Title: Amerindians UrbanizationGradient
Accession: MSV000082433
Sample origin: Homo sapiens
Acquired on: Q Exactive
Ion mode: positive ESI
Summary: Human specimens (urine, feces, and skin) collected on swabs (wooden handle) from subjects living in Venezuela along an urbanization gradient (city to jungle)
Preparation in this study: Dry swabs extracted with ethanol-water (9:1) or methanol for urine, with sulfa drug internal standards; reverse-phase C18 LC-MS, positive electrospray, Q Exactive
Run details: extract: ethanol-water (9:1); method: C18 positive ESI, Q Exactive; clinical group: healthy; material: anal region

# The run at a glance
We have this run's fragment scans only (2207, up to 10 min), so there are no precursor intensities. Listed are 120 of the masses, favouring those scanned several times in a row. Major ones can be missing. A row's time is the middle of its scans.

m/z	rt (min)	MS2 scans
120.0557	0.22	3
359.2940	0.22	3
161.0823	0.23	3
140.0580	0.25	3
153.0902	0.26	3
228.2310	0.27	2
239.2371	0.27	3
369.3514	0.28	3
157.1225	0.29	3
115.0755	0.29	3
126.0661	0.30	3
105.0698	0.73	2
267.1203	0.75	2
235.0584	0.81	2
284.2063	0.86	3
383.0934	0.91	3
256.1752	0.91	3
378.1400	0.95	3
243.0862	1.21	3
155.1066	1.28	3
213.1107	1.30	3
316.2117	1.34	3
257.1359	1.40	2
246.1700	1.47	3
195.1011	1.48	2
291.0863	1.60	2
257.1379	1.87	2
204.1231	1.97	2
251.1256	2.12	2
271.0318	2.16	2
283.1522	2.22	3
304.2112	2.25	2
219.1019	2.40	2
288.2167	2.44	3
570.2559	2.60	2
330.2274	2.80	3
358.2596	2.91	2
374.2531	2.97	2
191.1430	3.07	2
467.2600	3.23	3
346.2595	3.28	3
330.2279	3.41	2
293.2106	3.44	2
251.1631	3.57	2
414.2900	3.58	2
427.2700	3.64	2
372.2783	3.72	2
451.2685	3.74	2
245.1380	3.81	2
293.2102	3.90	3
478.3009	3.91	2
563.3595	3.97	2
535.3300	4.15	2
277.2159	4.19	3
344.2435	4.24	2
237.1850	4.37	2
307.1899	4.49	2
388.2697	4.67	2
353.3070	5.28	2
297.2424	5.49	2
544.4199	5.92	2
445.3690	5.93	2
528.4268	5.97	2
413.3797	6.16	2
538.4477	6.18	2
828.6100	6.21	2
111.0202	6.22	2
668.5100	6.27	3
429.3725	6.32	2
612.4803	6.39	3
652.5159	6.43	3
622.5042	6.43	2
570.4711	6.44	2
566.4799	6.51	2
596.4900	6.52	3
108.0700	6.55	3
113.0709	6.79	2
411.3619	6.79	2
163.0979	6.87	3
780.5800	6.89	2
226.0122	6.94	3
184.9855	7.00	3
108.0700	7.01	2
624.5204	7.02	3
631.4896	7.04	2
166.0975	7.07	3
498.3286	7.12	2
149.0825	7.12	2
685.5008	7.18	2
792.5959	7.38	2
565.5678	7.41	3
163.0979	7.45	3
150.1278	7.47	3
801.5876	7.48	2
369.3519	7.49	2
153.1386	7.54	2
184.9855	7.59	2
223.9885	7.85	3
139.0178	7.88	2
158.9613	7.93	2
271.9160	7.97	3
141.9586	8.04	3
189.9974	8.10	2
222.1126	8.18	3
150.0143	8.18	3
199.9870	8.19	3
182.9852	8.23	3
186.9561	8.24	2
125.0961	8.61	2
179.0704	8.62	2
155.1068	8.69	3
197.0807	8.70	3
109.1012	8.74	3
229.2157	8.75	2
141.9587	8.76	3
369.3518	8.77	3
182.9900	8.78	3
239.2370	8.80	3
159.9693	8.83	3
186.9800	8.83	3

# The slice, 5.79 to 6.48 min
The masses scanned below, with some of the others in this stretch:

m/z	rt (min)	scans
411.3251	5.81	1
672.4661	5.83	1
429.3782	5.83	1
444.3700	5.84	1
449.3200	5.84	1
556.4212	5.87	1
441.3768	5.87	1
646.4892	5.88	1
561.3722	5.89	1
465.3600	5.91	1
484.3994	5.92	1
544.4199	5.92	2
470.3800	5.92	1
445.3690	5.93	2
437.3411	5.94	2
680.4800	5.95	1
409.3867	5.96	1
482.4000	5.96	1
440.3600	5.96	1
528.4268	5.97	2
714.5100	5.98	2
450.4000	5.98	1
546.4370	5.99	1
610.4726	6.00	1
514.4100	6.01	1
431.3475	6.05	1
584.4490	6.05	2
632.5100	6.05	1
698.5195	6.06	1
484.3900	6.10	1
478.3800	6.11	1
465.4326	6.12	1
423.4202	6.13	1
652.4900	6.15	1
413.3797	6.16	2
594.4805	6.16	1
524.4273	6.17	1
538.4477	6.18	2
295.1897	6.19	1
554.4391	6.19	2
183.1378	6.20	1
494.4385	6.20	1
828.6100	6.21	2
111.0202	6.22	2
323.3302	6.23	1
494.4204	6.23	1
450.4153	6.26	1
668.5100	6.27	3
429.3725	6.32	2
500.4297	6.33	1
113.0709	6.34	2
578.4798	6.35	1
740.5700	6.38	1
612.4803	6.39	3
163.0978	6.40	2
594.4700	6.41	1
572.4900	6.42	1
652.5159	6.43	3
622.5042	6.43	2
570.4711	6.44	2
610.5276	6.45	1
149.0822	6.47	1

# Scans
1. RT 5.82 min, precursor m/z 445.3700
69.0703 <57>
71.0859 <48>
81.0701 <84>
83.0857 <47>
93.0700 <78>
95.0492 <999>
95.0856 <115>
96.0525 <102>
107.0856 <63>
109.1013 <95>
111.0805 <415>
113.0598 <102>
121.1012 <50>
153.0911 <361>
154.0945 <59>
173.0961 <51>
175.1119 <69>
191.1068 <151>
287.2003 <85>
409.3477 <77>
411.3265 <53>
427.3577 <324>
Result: Likely formula C29H48O3 ([M+H]+, ion C29H49O3+). (p = 0.70).
Peaks:
- 69.0703 C5H9+
- 71.0859 C5H11+
- 81.0701 C6H9+
- 83.0857 C6H11+
- 93.0700 C7H9+
- 95.0492 C6H7O+
- 95.0856 C7H11+
- 107.0856 C8H11+
- 109.1013 C8H13+
- 111.0805 C7H11O+
- 113.0598 C6H9O2+
- 153.0911 C9H13O2+
- 173.0961 C12H13O+
- 175.1119 C12H15O+
- 191.1068 C12H15O2+
- 287.2003 C19H27O2+
- 409.3477 C29H45O+ (loss of 2 H2O)
- 411.3265 C28H43O2+
- 427.3577 C29H47O2+ (loss of H2O)

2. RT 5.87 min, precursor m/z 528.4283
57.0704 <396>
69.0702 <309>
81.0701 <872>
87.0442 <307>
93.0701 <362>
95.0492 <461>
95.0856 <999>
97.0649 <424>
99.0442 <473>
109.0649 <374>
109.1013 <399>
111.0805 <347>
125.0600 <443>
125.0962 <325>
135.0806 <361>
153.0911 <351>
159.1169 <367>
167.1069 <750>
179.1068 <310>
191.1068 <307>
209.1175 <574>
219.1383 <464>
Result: Ion formula probably C30H58NO6+. (p = 0.75).
Peaks:
- 57.0704 C4H9+
- 69.0702 C5H9+
- 81.0701 C6H9+
- 87.0442 C4H7O2+
- 93.0701 C7H9+
- 95.0492 C6H7O+
- 95.0856 C7H11+
- 97.0649 C6H9O+
- 99.0442 C5H7O2+
- 109.0649 C7H9O+
- 109.1013 C8H13+
- 111.0805 C7H11O+
- 125.0600 C7H9O2+
- 135.0806 C9H11O+
- 153.0911 C9H13O2+
- 159.1169 C12H15+
- 167.1069 C10H15O2+
- 179.1068 C11H15O2+
- 191.1068 C12H15O2+
- 209.1175 C12H17O3+
- 219.1383 C14H19O2+

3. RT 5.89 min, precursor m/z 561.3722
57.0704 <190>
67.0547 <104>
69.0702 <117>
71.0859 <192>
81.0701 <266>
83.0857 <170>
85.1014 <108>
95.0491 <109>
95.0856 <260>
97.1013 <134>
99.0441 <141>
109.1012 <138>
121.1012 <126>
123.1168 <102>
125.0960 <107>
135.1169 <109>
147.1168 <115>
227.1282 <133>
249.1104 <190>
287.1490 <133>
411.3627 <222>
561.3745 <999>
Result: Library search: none. No confident formula. Fragments with one fitting formula: 147.1168 C11H15+, 135.1169 C10H15+, 123.1168 C9H15+, 109.1012 C8H13+, 97.1013 C7H13+, 95.0856 C7H11+, 85.1014 C6H13+, 83.0857 C6H11+, 81.0701 C6H9+, 71.0859 C5H11+, 69.0702 C5H9+, 67.0547 C5H7+, 57.0704 C4H9+.

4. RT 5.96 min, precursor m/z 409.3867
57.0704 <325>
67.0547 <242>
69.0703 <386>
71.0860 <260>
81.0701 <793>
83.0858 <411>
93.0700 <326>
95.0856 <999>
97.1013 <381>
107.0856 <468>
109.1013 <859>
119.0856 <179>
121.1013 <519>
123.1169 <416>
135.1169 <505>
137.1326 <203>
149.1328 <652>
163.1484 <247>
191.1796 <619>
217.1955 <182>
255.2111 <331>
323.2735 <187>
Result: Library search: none. Formula candidates: C27H53S+, score 0.27. Fragments with one fitting formula: 163.1484 C12H19+, 149.1328 C11H17+, 137.1326 C10H17+, 135.1169 C10H15+, 123.1169 C9H15+, 119.0856 C9H11+, 109.1013 C8H13+, 107.0856 C8H11+, 97.1013 C7H13+, 95.0856 C7H11+, 93.0700 C7H9+, 83.0858 C6H11+, 81.0701 C6H9+, 71.0860 C5H11+, 69.0703 C5H9+, 67.0547 C5H7+, 57.0704 C4H9+.

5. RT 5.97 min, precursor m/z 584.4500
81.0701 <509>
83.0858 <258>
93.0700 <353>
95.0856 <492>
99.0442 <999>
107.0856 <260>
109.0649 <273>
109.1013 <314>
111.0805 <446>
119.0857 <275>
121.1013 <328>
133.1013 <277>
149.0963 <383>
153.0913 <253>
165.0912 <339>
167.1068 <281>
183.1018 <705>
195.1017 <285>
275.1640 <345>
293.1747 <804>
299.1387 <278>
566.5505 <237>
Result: Ion formula probably C33H62NO7+. (p = 0.56).
Peaks:
- 81.0701 C6H9+
- 83.0858 C6H11+
- 93.0700 C7H9+
- 95.0856 C7H11+
- 99.0442 C5H7O2+
- 107.0856 C8H11+
- 109.0649 C7H9O+
- 109.1013 C8H13+
- 111.0805 C7H11O+
- 119.0857 C9H11+
- 149.0963 C10H13O+
- 153.0913 C9H13O2+
- 165.0912 C10H13O2+
- 167.1068 C10H15O2+
- 183.1018 C10H15O3+
- 195.1017 C11H15O3+
- 275.1640 C17H23O3+
- 293.1747 C17H25O4+

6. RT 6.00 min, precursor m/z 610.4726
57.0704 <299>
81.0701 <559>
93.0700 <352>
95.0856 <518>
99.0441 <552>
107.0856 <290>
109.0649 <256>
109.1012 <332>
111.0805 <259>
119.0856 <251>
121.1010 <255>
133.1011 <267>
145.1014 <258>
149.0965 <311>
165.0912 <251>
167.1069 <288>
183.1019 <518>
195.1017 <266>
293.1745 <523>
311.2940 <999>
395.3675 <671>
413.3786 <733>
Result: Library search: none. No confident formula. Fragments with one fitting formula: 149.0965 C10H13O+, 145.1014 C11H13+, 119.0856 C9H11+, 109.1012 C8H13+, 107.0856 C8H11+, 95.0856 C7H11+, 93.0700 C7H9+, 81.0701 C6H9+, 57.0704 C4H9+.

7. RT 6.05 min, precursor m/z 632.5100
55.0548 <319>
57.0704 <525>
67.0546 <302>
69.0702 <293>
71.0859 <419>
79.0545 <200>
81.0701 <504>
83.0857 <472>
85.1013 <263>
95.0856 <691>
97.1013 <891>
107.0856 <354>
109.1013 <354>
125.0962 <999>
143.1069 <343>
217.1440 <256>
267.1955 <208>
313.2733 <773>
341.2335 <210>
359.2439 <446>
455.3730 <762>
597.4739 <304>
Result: Ion formula probably C35H70NO8+.
Peaks:
- 55.0548 C4H7+
- 57.0704 C4H9+
- 67.0546 C5H7+
- 69.0702 C5H9+
- 71.0859 C5H11+
- 79.0545 C6H7+
- 81.0701 C6H9+
- 83.0857 C6H11+
- 85.1013 C6H13+
- 95.0856 C7H11+
- 97.1013 C7H13+
- 107.0856 C8H11+
- 109.1013 C8H13+
- 143.1069 C8H15O2+
- 217.1440 C11H21O4+
- 267.1955 C16H27O3+
- 313.2733 C19H37O3+
- 341.2335 C19H33O5+
- 359.2439 C19H35O6+
- 455.3730 C27H51O5+
- 597.4739 C35H65O7+ (loss of H2O + NH3)

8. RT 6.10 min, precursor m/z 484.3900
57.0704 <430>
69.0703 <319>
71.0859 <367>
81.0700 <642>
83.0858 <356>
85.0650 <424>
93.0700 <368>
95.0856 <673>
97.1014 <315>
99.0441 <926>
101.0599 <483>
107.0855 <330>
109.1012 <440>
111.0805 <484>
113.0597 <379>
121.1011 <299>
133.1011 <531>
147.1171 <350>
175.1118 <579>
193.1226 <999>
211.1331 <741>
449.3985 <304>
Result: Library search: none. No confident formula. Fragments with one fitting formula: 147.1171 C11H15+, 109.1012 C8H13+, 107.0855 C8H11+, 97.1014 C7H13+, 95.0856 C7H11+, 93.0700 C7H9+, 83.0858 C6H11+, 81.0700 C6H9+, 71.0859 C5H11+, 69.0703 C5H9+, 57.0704 C4H9+.

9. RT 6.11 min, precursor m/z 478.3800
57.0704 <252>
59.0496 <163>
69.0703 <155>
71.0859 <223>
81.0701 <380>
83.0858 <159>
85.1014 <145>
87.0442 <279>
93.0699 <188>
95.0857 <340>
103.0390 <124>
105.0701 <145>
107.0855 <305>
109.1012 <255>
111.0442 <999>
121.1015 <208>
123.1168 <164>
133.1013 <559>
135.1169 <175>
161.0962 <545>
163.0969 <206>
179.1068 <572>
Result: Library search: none. No confident formula. Fragments with one fitting formula: 135.1169 C10H15+, 123.1168 C9H15+, 109.1012 C8H13+, 107.0855 C8H11+, 105.0701 C8H9+, 103.0390 C4H7O3+, 95.0857 C7H11+, 93.0699 C7H9+, 87.0442 C4H7O2+, 85.1014 C6H13+, 83.0858 C6H11+, 81.0701 C6H9+, 71.0859 C5H11+, 69.0703 C5H9+, 59.0496 C3H7O+, 57.0704 C4H9+.

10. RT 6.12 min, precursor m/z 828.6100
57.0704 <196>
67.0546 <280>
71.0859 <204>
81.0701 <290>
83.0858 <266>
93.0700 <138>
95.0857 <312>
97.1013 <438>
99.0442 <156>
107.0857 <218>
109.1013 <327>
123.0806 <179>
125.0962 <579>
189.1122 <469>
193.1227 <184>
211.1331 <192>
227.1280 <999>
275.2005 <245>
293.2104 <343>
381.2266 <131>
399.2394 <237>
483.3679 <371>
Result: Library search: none. No confident formula. Fragments with one fitting formula: 109.1013 C8H13+, 107.0857 C8H11+, 97.1013 C7H13+, 95.0857 C7H11+, 93.0700 C7H9+, 83.0858 C6H11+, 81.0701 C6H9+, 71.0859 C5H11+, 67.0546 C5H7+, 57.0704 C4H9+.

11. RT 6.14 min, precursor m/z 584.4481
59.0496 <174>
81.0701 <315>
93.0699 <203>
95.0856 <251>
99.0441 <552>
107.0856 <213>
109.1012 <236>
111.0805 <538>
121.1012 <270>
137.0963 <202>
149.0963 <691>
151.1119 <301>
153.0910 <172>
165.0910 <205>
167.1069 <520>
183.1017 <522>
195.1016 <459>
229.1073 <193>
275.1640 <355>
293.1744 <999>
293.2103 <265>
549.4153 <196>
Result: Ion formula probably C33H62NO7+. (p = 0.58).
Peaks:
- 59.0496 C3H7O+
- 81.0701 C6H9+
- 93.0699 C7H9+
- 95.0856 C7H11+
- 99.0441 C5H7O2+
- 107.0856 C8H11+
- 109.1012 C8H13+
- 111.0805 C7H11O+
- 137.0963 C9H13O+
- 149.0963 C10H13O+
- 151.1119 C10H15O+
- 153.0910 C9H13O2+
- 165.0910 C10H13O2+
- 167.1069 C10H15O2+
- 183.1017 C10H15O3+
- 195.1016 C11H15O3+
- 229.1073 C11H17O5+
- 275.1640 C17H23O3+
- 293.1744 C17H25O4+
- 293.2103 C18H29O3+
- 549.4153 C33H57O6+ (loss of H2O + NH3)

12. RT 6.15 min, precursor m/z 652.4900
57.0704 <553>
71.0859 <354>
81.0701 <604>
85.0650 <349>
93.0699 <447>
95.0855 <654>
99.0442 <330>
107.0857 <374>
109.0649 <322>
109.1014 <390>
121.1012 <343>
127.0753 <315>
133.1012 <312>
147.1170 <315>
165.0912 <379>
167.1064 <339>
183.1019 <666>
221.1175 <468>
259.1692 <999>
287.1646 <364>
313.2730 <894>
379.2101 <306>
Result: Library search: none. Formula candidates: C34H71NO8P+, score 0.19; C36H66N3O7+, score 0.08. Fragments with one fitting formula: 147.1170 C11H15+, 109.1014 C8H13+, 107.0857 C8H11+, 95.0855 C7H11+, 93.0699 C7H9+, 81.0701 C6H9+, 71.0859 C5H11+, 57.0704 C4H9+.

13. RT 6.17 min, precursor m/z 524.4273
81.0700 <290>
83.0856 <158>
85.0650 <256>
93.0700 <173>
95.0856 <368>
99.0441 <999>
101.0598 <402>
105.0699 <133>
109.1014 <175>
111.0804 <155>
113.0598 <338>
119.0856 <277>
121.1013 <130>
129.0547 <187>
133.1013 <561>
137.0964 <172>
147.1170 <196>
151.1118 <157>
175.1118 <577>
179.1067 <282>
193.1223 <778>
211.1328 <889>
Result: Likely formula C31H54O5 ([M+NH4]+, ion C31H58NO5+). (p = 0.81).
Peaks:
- 81.0700 C6H9+
- 83.0856 C6H11+
- 85.0650 C5H9O+
- 93.0700 C7H9+
- 95.0856 C7H11+
- 99.0441 C5H7O2+
- 101.0598 C5H9O2+
- 105.0699 C8H9+
- 109.1014 C8H13+
- 111.0804 C7H11O+
- 113.0598 C6H9O2+
- 119.0856 C9H11+
- 129.0547 C6H9O3+
- 137.0964 C9H13O+
- 147.1170 C11H15+
- 151.1118 C10H15O+
- 175.1118 C12H15O+
- 179.1067 C11H15O2+
- 193.1223 C12H17O2+
- 211.1328 C12H19O3+

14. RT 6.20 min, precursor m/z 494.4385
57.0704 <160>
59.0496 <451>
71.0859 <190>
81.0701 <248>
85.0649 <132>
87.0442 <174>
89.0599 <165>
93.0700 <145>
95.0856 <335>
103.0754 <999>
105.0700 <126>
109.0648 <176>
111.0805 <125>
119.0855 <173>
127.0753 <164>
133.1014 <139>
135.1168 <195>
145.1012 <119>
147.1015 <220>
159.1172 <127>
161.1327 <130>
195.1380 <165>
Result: Likely formula C27H56O6 ([M+NH4]+, ion C27H60NO6+). (p = 0.76).
Chance of each structure for C27H56O6 [M+NH4]+:
- CCCCCCCCCCCCCCCCOCCOCCOCCOCCOCCOC 35%
- CCCCCCCCCCCCCCCCOCC(COCCOCCOCCOC)OC (in silico) 3%
- something else 62%
Peaks:
- 57.0704 C4H9+
- 59.0496 C3H7O+
- 71.0859 C5H11+
- 81.0701 C6H9+
- 85.0649 C5H9O+
- 87.0442 C4H7O2+
- 93.0700 C7H9+
- 95.0856 C7H11+
- 103.0754 C5H11O2+
- 105.0700 C8H9+
- 109.0648 C7H9O+
- 111.0805 C7H11O+
- 119.0855 C9H11+
- 127.0753 C7H11O2+
- 135.1168 C10H15+
- 145.1012 C11H13+
- 147.1015 C7H15O3+
- 159.1172 C12H15+
- 161.1327 C12H17+
- 195.1380 C12H19O2+

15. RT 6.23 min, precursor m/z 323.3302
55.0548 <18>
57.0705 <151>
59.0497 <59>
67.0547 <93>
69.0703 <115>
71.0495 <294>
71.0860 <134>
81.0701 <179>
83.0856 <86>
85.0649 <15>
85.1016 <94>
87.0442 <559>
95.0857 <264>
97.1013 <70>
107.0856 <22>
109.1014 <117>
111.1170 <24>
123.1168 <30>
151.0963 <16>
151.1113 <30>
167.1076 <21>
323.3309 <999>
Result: The ion is C22H43O+. (p = 0.99).
Peaks:
- 57.0705 C4H9+
- 59.0497 C3H7O+
- 67.0547 C5H7+
- 69.0703 C5H9+
- 71.0495 C4H7O+
- 71.0860 C5H11+
- 81.0701 C6H9+
- 83.0856 C6H11+
- 85.1016 C6H13+
- 95.0857 C7H11+
- 97.1013 C7H13+
- 107.0856 C8H11+
- 109.1014 C8H13+
- 111.1170 C8H15+
- 123.1168 C9H15+
- 323.3309 C22H43O+ (precursor)

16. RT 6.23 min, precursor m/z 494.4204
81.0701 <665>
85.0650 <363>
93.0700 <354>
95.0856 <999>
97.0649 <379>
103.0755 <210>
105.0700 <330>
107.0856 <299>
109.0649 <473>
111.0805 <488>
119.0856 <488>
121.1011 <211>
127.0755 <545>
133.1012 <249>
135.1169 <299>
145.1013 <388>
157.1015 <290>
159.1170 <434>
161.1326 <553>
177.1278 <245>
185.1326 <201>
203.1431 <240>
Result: Ion formula probably C30H56NO4+. (p = 0.58).
Peaks:
- 81.0701 C6H9+
- 85.0650 C5H9O+
- 93.0700 C7H9+
- 95.0856 C7H11+
- 97.0649 C6H9O+
- 103.0755 C5H11O2+
- 105.0700 C8H9+
- 107.0856 C8H11+
- 109.0649 C7H9O+
- 111.0805 C7H11O+
- 119.0856 C9H11+
- 127.0755 C7H11O2+
- 135.1169 C10H15+
- 145.1013 C11H13+
- 157.1015 C12H13+
- 159.1170 C12H15+
- 161.1326 C12H17+
- 177.1278 C12H17O+
- 185.1326 C14H17+
- 203.1431 C14H19O+

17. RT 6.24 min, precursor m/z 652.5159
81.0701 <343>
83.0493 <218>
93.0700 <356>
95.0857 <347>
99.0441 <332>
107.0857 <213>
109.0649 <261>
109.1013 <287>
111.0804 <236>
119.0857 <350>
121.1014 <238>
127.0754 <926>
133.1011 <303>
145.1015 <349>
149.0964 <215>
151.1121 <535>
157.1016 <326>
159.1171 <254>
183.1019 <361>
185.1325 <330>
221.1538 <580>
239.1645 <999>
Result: Ion formula probably C38H70NO7+. A better scan would help confirm this. (p = 0.70).
Peaks:
- 81.0701 C6H9+
- 83.0493 C5H7O+
- 93.0700 C7H9+
- 95.0857 C7H11+
- 99.0441 C5H7O2+
- 107.0857 C8H11+
- 109.0649 C7H9O+
- 109.1013 C8H13+
- 111.0804 C7H11O+
- 119.0857 C9H11+
- 127.0754 C7H11O2+
- 145.1015 C11H13+
- 149.0964 C10H13O+
- 151.1121 C10H15O+
- 157.1016 C12H13+
- 159.1171 C12H15+
- 183.1019 C10H15O3+
- 185.1325 C14H17+
- 221.1538 C14H21O2+
- 239.1645 C14H23O3+

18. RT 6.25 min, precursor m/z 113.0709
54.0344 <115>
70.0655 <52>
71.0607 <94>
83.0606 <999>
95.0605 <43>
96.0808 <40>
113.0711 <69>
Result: Likely formula C5H8N2O ([M+H]+, ion C5H9N2O+). (p = 0.76).
Peaks:
- 54.0344 C3H4N+ (loss of C2H5NO)
- 70.0655 C4H8N+ (loss of HNCO)
- 71.0607 C3H7N2+ (loss of C2H2O)
- 83.0606 C4H7N2+ (loss of CH2O)
- 95.0605 C5H7N2+ (loss of H2O)
- 113.0711 C5H9N2O+ (precursor)

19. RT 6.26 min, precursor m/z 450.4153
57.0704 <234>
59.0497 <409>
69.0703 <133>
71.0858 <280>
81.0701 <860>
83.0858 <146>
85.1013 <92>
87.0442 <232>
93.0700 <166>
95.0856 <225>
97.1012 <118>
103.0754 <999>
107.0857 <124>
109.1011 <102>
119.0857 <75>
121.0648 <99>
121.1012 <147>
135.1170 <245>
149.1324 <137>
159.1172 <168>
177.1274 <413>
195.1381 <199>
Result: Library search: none. No confident formula. Fragments with one fitting formula: 159.1172 C12H15+, 149.1324 C11H17+, 135.1170 C10H15+, 119.0857 C9H11+, 109.1011 C8H13+, 107.0857 C8H11+, 97.1012 C7H13+, 95.0856 C7H11+, 93.0700 C7H9+, 87.0442 C4H7O2+, 85.1013 C6H13+, 83.0858 C6H11+, 81.0701 C6H9+, 71.0858 C5H11+, 69.0703 C5H9+, 59.0497 C3H7O+, 57.0704 C4H9+.

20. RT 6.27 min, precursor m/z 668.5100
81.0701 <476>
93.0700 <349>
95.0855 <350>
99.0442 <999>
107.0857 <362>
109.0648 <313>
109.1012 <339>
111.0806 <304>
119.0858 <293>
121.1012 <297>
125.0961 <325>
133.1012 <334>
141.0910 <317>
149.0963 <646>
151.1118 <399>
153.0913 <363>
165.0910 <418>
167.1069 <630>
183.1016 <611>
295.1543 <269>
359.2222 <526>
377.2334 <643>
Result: Likely formula C38H66O8 ([M+NH4]+, ion C38H70NO8+). (p = 0.77).
Peaks:
- 81.0701 C6H9+
- 93.0700 C7H9+
- 95.0855 C7H11+
- 99.0442 C5H7O2+
- 107.0857 C8H11+
- 109.0648 C7H9O+
- 109.1012 C8H13+
- 111.0806 C7H11O+
- 119.0858 C9H11+
- 141.0910 C8H13O2+
- 149.0963 C10H13O+
- 151.1118 C10H15O+
- 153.0913 C9H13O2+
- 165.0910 C10H13O2+
- 167.1069 C10H15O2+
- 183.1016 C10H15O3+
- 295.1543 C16H23O5+
- 359.2222 C22H31O4+

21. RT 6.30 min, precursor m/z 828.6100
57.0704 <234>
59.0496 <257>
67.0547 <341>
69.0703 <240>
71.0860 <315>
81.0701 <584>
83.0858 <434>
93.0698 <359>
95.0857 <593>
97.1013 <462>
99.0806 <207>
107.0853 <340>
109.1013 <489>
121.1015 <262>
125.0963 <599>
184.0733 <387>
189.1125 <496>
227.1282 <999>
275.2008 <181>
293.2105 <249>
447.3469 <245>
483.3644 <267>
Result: Ion formula probably C46H87NO9P+. Another ion of the same compound would help confirm this. (p = 0.90).
Peaks:
- 57.0704 C4H9+
- 59.0496 C3H7O+
- 67.0547 C5H7+
- 69.0703 C5H9+
- 71.0860 C5H11+
- 81.0701 C6H9+
- 83.0858 C6H11+
- 93.0698 C7H9+
- 95.0857 C7H11+
- 97.1013 C7H13+
- 99.0806 C6H11O+
- 107.0853 C8H11+
- 109.1013 C8H13+
- 184.0733 C5H15NO4P+
- 189.1125 C9H17O4+
- 227.1282 C12H19O4+
- 275.2008 C18H27O2+
- 293.2105 C18H29O3+
- 447.3469 C28H47O4+

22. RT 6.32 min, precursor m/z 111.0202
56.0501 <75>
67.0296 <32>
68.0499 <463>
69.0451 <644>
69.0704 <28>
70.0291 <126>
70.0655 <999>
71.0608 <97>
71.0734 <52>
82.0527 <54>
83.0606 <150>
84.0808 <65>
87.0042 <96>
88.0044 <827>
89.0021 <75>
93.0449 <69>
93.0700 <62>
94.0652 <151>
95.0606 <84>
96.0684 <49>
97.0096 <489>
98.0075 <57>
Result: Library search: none. No confident formula.

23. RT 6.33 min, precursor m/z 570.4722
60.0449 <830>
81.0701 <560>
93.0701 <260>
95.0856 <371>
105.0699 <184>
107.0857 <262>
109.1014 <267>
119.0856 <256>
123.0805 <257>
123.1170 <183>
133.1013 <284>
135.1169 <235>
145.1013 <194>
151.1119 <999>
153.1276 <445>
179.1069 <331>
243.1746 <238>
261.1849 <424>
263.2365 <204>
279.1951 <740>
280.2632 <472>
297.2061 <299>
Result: Ion formula probably C33H64NO6+. (p = 0.69).
Peaks:
- 81.0701 C6H9+
- 93.0701 C7H9+
- 95.0856 C7H11+
- 105.0699 C8H9+
- 107.0857 C8H11+
- 109.1014 C8H13+
- 119.0856 C9H11+
- 123.1170 C9H15+
- 135.1169 C10H15+
- 145.1013 C11H13+
- 151.1119 C10H15O+
- 153.1276 C10H17O+
- 179.1069 C11H15O2+
- 243.1746 C17H23O+
- 261.1849 C17H25O2+
- 263.2365 C18H31O+
- 279.1951 C17H27O3+
- 280.2632 C18H34NO+
- 297.2061 C17H29O4+

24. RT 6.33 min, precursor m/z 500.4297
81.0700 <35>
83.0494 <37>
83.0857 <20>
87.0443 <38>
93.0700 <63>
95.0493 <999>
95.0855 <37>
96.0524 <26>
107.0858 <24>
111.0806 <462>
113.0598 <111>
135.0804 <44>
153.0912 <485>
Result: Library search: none. Formula candidates: C29H58NO5+, score 0.82. If right, neutral C29H54O5, [M+NH4]+. Under C29H58NO5+: fragments: 153.0912 C9H13O2+, 135.0804 C9H11O+, 113.0598 C6H9O2+, 111.0806 C7H11O+, 95.0493 C6H7O+, 93.0700 C7H9+.

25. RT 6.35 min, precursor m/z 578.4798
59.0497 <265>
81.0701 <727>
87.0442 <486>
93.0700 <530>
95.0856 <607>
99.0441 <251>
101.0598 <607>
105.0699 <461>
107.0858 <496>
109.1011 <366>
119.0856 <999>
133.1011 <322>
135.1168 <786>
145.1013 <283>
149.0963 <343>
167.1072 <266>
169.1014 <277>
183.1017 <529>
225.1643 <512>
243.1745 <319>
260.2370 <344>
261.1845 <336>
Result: Ion formula probably C35H64NO5+. Another ion of the same compound would help confirm this. (p = 0.69).
Peaks:
- 59.0497 C3H7O+
- 81.0701 C6H9+
- 87.0442 C4H7O2+
- 93.0700 C7H9+
- 95.0856 C7H11+
- 99.0441 C5H7O2+
- 101.0598 C5H9O2+
- 105.0699 C8H9+
- 107.0858 C8H11+
- 109.1011 C8H13+
- 119.0856 C9H11+
- 135.1168 C10H15+
- 145.1013 C11H13+
- 149.0963 C10H13O+
- 167.1072 C10H15O2+
- 169.1014 C13H13+
- 183.1017 C10H15O3+
- 225.1643 C17H21+
- 243.1745 C17H23O+
- 260.2370 C18H30N+
- 261.1845 C17H25O2+

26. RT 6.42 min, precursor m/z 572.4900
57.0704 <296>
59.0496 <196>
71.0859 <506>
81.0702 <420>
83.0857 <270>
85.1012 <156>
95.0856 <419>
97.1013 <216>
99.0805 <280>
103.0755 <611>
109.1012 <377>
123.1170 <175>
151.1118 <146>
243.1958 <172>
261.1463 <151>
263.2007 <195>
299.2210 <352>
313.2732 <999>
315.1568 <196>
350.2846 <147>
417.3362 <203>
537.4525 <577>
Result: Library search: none. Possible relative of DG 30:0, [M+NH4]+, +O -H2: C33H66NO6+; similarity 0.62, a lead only. Formula candidates: C33H66NO6+, score 0.61. If right, neutral C33H62O6, [M+NH4]+. Under C33H66NO6+: fragment formulas: 537.4525 C33H61O5+, 313.2732 C19H37O3+, 299.2210 C17H31O4+, 263.2007 C17H27O2+, 243.1958 C14H27O3+, 151.1118 C10H15O+, 123.1170 C9H15+, 109.1012 C8H13+, 103.0755 C5H11O2+, 99.0805 C6H11O+, 97.1013 C7H13+, 95.0856 C7H11+, 85.1012 C6H13+, 83.0857 C6H11+, 81.0702 C6H9+, 71.0859 C5H11+, 59.0496 C3H7O+, 57.0704 C4H9+. Neutral losses: H2O + NH3 to 537.4525.

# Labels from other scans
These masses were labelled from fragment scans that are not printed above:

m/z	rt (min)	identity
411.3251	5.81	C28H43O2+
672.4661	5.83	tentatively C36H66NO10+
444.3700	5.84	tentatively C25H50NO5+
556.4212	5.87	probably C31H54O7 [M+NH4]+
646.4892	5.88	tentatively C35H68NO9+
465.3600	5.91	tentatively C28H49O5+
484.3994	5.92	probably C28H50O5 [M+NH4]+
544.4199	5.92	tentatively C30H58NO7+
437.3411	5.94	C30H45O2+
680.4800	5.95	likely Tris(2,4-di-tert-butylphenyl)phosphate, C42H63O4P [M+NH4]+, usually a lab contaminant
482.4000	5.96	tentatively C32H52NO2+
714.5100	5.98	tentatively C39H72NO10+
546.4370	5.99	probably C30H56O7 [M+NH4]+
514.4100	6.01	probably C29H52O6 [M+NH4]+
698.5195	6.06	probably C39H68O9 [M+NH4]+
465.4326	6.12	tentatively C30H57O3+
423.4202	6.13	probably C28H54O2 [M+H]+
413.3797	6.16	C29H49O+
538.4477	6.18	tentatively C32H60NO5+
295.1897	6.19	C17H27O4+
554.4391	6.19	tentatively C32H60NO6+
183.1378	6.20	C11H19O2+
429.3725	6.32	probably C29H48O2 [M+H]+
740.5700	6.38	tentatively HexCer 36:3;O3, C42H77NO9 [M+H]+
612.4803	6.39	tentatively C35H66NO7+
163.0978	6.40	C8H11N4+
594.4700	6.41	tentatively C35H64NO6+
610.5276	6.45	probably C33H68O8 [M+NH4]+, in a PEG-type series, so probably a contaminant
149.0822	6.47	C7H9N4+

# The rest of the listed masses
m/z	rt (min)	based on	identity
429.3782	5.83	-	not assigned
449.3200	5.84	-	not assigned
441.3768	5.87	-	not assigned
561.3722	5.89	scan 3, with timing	probably [M+Na]+ of the molecule that gives 556.4212 (C31H54O7)
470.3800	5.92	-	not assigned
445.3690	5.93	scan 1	probably C29H48O3 [M+H]+
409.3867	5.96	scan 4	not assigned
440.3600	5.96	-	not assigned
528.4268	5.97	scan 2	tentatively C30H58NO6+
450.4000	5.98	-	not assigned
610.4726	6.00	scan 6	not assigned
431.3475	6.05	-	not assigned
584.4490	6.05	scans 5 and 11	tentatively C33H62NO7+
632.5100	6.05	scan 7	tentatively C35H70NO8+
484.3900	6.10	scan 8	not assigned
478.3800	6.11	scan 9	not assigned
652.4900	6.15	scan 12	not assigned
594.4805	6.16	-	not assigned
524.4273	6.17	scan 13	probably C31H54O5 [M+NH4]+
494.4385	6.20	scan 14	probably C27H56O6 [M+NH4]+
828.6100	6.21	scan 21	tentatively C46H87NO9P+
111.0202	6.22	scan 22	not assigned
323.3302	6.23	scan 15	C22H43O+
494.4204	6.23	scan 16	tentatively C30H56NO4+
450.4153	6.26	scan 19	not assigned
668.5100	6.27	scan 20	probably C38H66O8 [M+NH4]+
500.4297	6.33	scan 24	not assigned
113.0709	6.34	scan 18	probably C5H8N2O [M+H]+
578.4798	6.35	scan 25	tentatively C35H64NO5+
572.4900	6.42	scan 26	not assigned
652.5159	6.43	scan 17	tentatively C38H70NO7+
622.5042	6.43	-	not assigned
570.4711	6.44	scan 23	tentatively C33H64NO6+

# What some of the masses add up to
- At 5.87 min, 2 masses probably come from one molecule, C31H54O7: 556.4212 [M+NH4]+ and 561.3722 [M+Na]+.